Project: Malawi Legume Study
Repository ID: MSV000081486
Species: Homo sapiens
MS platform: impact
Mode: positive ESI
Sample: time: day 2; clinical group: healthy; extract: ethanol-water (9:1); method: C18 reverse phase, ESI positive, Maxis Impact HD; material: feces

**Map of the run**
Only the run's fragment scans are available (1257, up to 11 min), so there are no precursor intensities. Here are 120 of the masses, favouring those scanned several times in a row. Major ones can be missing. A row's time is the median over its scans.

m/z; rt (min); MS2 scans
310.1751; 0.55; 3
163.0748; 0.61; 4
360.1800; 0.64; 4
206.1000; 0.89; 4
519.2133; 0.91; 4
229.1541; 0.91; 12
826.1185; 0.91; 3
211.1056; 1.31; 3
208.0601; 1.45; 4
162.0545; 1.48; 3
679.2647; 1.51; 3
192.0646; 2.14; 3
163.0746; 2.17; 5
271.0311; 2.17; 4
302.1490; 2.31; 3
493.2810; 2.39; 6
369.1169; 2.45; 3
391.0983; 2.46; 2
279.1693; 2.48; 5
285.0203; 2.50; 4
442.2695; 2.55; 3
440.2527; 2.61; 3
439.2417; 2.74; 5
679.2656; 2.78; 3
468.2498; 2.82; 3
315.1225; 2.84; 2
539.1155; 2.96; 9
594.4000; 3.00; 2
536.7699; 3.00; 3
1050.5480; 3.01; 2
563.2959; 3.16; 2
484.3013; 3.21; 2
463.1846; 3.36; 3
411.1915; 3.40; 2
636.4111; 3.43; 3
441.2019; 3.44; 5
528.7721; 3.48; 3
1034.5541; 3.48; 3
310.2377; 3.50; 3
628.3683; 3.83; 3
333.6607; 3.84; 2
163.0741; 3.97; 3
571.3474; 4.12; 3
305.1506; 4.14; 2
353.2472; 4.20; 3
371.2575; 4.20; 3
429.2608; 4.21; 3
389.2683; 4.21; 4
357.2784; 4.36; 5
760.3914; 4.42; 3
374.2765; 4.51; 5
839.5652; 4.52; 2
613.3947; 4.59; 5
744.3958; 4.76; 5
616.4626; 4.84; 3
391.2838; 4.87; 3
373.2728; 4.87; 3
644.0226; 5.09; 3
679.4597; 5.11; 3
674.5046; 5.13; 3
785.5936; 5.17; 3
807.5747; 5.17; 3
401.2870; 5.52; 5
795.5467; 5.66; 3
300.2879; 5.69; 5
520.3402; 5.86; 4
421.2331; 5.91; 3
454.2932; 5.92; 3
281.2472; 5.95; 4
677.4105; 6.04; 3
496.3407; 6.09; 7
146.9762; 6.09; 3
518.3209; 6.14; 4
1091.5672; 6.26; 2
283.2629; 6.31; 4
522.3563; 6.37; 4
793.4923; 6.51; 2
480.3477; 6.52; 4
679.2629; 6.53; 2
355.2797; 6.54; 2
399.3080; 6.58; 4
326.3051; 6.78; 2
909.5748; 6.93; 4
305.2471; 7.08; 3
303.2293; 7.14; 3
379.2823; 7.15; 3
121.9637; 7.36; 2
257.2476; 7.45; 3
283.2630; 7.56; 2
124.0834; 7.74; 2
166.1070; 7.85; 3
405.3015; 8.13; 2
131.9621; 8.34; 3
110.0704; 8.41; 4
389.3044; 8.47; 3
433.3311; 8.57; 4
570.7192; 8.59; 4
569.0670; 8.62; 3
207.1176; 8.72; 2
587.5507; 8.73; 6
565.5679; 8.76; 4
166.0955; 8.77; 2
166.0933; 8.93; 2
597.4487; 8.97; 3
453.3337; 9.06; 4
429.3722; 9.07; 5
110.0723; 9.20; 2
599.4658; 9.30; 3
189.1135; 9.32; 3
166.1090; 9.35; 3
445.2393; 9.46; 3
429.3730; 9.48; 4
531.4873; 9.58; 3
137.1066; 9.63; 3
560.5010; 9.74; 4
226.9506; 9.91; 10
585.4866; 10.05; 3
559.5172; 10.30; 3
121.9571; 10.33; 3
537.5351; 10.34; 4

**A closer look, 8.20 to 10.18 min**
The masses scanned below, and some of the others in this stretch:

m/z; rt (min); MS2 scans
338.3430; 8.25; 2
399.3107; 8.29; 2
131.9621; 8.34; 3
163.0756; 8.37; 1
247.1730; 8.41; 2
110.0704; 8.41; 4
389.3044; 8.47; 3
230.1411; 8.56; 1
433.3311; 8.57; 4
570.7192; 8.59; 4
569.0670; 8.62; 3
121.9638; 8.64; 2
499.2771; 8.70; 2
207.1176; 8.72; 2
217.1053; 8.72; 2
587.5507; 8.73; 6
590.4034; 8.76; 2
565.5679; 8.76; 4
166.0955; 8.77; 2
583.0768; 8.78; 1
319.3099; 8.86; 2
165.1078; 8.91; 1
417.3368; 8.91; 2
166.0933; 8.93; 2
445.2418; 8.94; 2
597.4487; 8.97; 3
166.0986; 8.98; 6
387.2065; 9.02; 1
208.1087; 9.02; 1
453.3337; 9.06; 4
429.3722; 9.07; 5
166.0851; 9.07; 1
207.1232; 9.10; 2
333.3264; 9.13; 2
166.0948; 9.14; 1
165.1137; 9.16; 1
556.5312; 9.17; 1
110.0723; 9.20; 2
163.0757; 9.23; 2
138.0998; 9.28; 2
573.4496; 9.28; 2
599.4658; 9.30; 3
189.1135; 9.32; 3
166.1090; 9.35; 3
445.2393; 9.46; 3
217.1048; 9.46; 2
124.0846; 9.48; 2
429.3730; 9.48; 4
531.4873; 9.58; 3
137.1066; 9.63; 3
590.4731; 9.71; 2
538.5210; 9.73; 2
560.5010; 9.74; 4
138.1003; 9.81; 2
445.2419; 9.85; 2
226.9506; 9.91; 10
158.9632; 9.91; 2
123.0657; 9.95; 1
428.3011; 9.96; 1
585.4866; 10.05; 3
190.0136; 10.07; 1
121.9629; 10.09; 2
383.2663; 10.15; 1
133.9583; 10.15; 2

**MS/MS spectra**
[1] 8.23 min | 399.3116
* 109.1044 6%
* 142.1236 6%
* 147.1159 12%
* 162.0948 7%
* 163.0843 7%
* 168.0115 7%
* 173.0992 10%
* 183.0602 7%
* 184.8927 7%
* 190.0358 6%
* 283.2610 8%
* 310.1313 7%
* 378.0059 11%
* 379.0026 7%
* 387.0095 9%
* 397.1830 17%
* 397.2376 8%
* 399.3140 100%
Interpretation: Low-mass fragments fit 142.1236 C8H16NO+.

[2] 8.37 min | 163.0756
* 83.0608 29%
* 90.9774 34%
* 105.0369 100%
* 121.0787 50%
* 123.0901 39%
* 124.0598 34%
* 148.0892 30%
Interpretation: Ion formula probably C10H11O2+.

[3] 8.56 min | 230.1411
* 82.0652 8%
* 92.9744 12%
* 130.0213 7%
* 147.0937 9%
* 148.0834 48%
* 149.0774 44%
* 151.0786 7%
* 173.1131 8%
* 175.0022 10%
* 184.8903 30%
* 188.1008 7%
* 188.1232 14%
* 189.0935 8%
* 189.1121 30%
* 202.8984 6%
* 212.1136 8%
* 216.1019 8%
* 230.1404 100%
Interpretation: Low-mass fragments fit 82.0652 C5H8N+.

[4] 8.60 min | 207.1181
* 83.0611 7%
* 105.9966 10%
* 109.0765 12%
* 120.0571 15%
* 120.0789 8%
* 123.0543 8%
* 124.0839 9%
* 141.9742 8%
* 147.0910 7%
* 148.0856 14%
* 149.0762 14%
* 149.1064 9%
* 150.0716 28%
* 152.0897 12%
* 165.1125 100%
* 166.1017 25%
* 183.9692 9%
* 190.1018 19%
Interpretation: Unknown.

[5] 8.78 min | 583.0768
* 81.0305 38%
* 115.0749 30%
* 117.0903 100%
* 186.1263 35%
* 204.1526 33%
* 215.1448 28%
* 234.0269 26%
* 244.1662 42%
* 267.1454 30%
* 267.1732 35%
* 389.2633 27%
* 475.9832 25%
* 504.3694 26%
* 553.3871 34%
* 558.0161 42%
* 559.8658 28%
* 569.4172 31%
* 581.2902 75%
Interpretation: Reads as inorganic or metal-containing ion. This scan alone may not settle the call.

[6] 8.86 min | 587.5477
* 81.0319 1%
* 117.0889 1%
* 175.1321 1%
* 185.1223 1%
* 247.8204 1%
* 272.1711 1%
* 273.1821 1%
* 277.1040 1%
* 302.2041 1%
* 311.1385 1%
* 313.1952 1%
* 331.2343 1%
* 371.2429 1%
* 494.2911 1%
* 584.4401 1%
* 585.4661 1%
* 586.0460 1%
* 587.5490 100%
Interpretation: Ion formula probably C36H72N2NaO2+. Another ion of the same compound would help confirm this.

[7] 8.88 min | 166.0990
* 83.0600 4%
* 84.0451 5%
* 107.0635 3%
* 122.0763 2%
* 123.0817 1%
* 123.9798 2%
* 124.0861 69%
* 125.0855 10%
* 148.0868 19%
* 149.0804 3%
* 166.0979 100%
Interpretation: Ion formula probably C8H12N3O+. This scan alone may not settle the call.
Assigned peaks: 166.0979 C8H12N3O+ (precursor); 148.0868 C8H10N3+ (H2O lost); 124.0861 C6H10N3+ (C2H2O lost); 84.0451 C4H6NO+ (C4H6N2 lost); 83.0600 C4H7N2+ (C4H5NO lost)

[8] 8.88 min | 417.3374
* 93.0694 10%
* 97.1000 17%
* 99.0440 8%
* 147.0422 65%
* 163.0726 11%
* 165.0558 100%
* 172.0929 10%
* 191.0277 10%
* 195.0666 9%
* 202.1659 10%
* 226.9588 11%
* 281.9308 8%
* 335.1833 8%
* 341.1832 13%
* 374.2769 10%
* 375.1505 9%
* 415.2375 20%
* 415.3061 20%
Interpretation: Ion formula probably C27H45O3+. Much of the strong signal is not assigned to this ion.

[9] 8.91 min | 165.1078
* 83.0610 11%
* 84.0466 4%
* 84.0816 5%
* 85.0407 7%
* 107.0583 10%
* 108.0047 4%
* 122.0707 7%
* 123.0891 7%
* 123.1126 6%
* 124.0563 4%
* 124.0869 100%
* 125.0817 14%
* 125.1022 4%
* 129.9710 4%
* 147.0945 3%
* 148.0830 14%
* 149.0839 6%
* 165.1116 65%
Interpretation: Unassigned.

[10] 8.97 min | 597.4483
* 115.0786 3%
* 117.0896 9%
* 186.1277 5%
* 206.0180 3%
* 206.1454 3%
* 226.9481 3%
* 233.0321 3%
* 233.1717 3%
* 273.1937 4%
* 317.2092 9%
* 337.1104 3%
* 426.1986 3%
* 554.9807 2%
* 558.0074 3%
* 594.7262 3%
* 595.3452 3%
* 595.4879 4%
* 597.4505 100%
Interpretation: Ion formula probably C36H62NaO5+. Another ion of the same compound would help confirm this.

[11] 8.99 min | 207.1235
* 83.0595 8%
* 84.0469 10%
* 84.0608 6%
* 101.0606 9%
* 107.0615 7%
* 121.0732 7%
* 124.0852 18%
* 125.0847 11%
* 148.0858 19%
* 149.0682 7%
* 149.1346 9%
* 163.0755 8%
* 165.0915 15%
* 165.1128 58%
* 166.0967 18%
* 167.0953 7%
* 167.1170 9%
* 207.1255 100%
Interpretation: Ion formula probably C10H15N4O+.
Assigned peaks: 207.1255 C10H15N4O+ (precursor); 166.0967 C8H12N3O+ (C2H3N lost); 165.1128 C8H13N4+ (C2H2O lost); 148.0858 C8H10N3+ (C2H5NO lost); 107.0615 C6H7N2+; 83.0595 C4H7N2+

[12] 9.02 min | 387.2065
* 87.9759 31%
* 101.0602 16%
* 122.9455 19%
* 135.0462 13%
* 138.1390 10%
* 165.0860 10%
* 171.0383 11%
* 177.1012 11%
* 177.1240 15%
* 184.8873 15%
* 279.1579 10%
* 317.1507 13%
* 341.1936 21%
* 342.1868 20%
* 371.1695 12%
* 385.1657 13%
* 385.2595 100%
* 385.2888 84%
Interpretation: Precursor loses CH3NO to 342.1868.

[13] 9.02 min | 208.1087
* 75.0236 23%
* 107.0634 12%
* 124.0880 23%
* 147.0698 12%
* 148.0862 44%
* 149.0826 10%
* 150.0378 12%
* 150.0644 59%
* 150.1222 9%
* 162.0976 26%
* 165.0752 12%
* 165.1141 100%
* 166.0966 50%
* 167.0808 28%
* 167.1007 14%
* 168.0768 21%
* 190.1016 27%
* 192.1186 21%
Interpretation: Likely formula C10H13N3O2 ([M+H]+, ion C10H14N3O2+).

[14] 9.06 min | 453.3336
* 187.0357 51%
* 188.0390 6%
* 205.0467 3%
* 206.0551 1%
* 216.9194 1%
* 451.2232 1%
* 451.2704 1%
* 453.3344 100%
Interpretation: Ion formula probably C30H45O3+. This scan alone may not settle the call.

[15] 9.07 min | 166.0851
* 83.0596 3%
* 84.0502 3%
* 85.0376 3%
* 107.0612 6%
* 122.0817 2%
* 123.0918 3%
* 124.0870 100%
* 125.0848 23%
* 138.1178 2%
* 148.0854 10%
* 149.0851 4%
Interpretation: Tentative formulas, best first: C9H12NO2+ 0.33.

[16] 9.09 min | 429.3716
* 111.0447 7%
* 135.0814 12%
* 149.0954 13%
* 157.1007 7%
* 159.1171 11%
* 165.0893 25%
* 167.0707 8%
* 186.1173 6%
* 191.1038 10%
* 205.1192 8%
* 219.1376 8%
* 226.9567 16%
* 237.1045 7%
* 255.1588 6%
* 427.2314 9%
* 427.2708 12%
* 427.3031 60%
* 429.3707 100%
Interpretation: Composition C29H49O2+; not identified further. This scan alone may not settle the call.

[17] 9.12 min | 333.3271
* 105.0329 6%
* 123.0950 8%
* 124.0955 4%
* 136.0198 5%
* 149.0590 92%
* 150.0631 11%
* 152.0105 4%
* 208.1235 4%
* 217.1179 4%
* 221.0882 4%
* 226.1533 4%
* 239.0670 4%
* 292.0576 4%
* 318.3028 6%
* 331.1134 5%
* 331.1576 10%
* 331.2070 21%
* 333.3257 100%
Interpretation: Ion formula probably C22H41N2+. This scan alone may not settle the call.

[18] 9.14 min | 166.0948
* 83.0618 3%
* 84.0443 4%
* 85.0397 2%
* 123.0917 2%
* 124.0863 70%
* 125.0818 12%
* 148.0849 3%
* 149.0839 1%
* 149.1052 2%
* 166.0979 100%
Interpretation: Likely formula C8H11N3O ([M+H]+, ion C8H12N3O+).
Assigned peaks: 166.0979 C8H12N3O+ (precursor); 124.0863 C6H10N3+ (C2H2O lost); 84.0443 C4H6NO+ (C4H6N2 lost)
Chance of each structure for C8H11N3O [M+H]+: CC(=O)Nc1ccc(C)c(N)n1 (in silico): 8%; CC(=O)Nc1cc(C)cc(N)n1 (in silico): 4%; CC(=O)Nc1nc(N)ccc1C (in silico): 3%; none of these: 85%

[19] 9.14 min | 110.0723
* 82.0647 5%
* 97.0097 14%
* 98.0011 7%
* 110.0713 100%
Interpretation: Composition C5H8N3+; not identified further. This scan alone may not settle the call.

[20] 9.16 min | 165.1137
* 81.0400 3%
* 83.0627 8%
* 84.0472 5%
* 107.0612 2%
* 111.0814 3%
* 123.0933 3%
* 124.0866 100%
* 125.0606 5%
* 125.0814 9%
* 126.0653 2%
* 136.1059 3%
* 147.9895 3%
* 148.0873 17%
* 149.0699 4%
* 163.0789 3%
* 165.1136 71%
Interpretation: Composition C8H13N4+; not identified further. This scan alone may not settle the call.
Assigned peaks: 165.1136 C8H13N4+ (precursor); 148.0873 C8H10N3+ (NH3 lost); 125.0814 C5H9N4+ (C3H4 lost); 124.0866 C6H10N3+ (C2H3N lost)

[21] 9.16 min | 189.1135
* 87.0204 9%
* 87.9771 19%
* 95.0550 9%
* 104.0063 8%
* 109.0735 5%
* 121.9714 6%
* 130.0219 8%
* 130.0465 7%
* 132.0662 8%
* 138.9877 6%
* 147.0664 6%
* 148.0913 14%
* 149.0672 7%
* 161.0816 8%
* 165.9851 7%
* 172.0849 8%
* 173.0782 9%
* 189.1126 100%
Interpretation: Ion formula probably C10H13N4+. Another ion of the same compound would help confirm this.

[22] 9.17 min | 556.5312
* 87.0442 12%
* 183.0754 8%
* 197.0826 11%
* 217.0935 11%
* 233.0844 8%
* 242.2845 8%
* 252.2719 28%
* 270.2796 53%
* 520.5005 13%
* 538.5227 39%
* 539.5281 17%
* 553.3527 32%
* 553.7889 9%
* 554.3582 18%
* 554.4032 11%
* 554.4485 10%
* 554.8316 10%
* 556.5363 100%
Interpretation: Precursor loses H2O to 538.5227. Low-mass fragments fit 87.0442 C4H7O2+.

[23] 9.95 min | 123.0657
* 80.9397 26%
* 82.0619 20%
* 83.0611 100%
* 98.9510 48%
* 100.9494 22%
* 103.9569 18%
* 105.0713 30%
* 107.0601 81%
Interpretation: No annotation.

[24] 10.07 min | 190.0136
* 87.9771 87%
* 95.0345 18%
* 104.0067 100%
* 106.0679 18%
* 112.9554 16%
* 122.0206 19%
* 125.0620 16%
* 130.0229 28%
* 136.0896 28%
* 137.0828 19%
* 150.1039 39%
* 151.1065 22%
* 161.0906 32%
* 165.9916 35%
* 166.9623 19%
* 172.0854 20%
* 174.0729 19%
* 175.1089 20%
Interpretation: Low-mass fragments fit 95.0345 C3H3N4+.

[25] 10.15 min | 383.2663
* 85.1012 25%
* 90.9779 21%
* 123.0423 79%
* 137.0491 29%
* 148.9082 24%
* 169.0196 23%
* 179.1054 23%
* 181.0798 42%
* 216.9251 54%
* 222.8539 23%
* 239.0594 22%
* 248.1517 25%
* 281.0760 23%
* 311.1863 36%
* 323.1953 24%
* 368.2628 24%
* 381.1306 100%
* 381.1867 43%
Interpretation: Low-mass fragments fit 85.1012 C6H13+.

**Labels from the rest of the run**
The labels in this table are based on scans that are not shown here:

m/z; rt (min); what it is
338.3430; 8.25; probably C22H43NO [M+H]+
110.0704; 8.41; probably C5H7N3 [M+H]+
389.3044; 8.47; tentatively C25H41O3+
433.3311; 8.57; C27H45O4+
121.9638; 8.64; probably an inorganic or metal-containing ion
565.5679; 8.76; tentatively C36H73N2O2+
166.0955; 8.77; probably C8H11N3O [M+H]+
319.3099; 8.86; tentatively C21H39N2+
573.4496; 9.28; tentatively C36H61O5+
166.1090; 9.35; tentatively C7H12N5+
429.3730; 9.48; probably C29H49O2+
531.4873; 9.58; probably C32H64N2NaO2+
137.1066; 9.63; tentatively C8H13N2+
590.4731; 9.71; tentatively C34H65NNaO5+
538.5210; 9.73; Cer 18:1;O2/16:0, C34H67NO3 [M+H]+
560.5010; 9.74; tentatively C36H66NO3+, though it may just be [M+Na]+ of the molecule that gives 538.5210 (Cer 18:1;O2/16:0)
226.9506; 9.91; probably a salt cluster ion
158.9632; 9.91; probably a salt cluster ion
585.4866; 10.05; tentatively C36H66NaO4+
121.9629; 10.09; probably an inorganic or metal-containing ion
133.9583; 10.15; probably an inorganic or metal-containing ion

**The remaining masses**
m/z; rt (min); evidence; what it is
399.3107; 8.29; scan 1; unlabelled
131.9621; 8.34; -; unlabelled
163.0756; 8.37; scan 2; tentatively C10H11O2+
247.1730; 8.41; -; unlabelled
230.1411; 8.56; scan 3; unlabelled
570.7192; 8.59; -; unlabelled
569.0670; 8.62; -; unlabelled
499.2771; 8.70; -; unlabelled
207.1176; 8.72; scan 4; unlabelled
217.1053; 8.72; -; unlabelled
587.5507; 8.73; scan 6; tentatively C36H72N2NaO2+
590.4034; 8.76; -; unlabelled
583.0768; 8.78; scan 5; probably an inorganic or metal-containing ion
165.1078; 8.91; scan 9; unlabelled
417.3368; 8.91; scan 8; tentatively C27H45O3+ (the spectrum may be mixed)
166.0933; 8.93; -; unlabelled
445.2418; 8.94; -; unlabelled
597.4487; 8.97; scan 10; tentatively C36H62NaO5+
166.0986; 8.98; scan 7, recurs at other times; tentatively C8H12N3O+ (perhaps background, or a peak's tail)
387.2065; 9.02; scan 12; unlabelled
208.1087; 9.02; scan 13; probably C10H13N3O2 [M+H]+
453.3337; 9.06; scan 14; tentatively C30H45O3+
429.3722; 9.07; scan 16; probably C29H49O2+
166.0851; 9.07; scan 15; unlabelled
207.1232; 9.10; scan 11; tentatively C10H15N4O+
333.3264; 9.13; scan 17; tentatively C22H41N2+
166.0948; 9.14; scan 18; probably C8H11N3O [M+H]+
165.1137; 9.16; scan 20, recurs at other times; probably C8H13N4+ (perhaps background, or a peak's tail)
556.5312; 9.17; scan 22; unlabelled
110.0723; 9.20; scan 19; probably C5H8N3+
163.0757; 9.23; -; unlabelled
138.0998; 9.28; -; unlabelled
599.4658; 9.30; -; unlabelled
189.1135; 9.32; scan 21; tentatively C10H13N4+
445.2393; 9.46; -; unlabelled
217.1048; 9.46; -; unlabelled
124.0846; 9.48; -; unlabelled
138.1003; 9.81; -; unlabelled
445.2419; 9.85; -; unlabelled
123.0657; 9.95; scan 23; unlabelled
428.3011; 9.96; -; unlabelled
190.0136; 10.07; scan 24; unlabelled
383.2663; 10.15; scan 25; unlabelled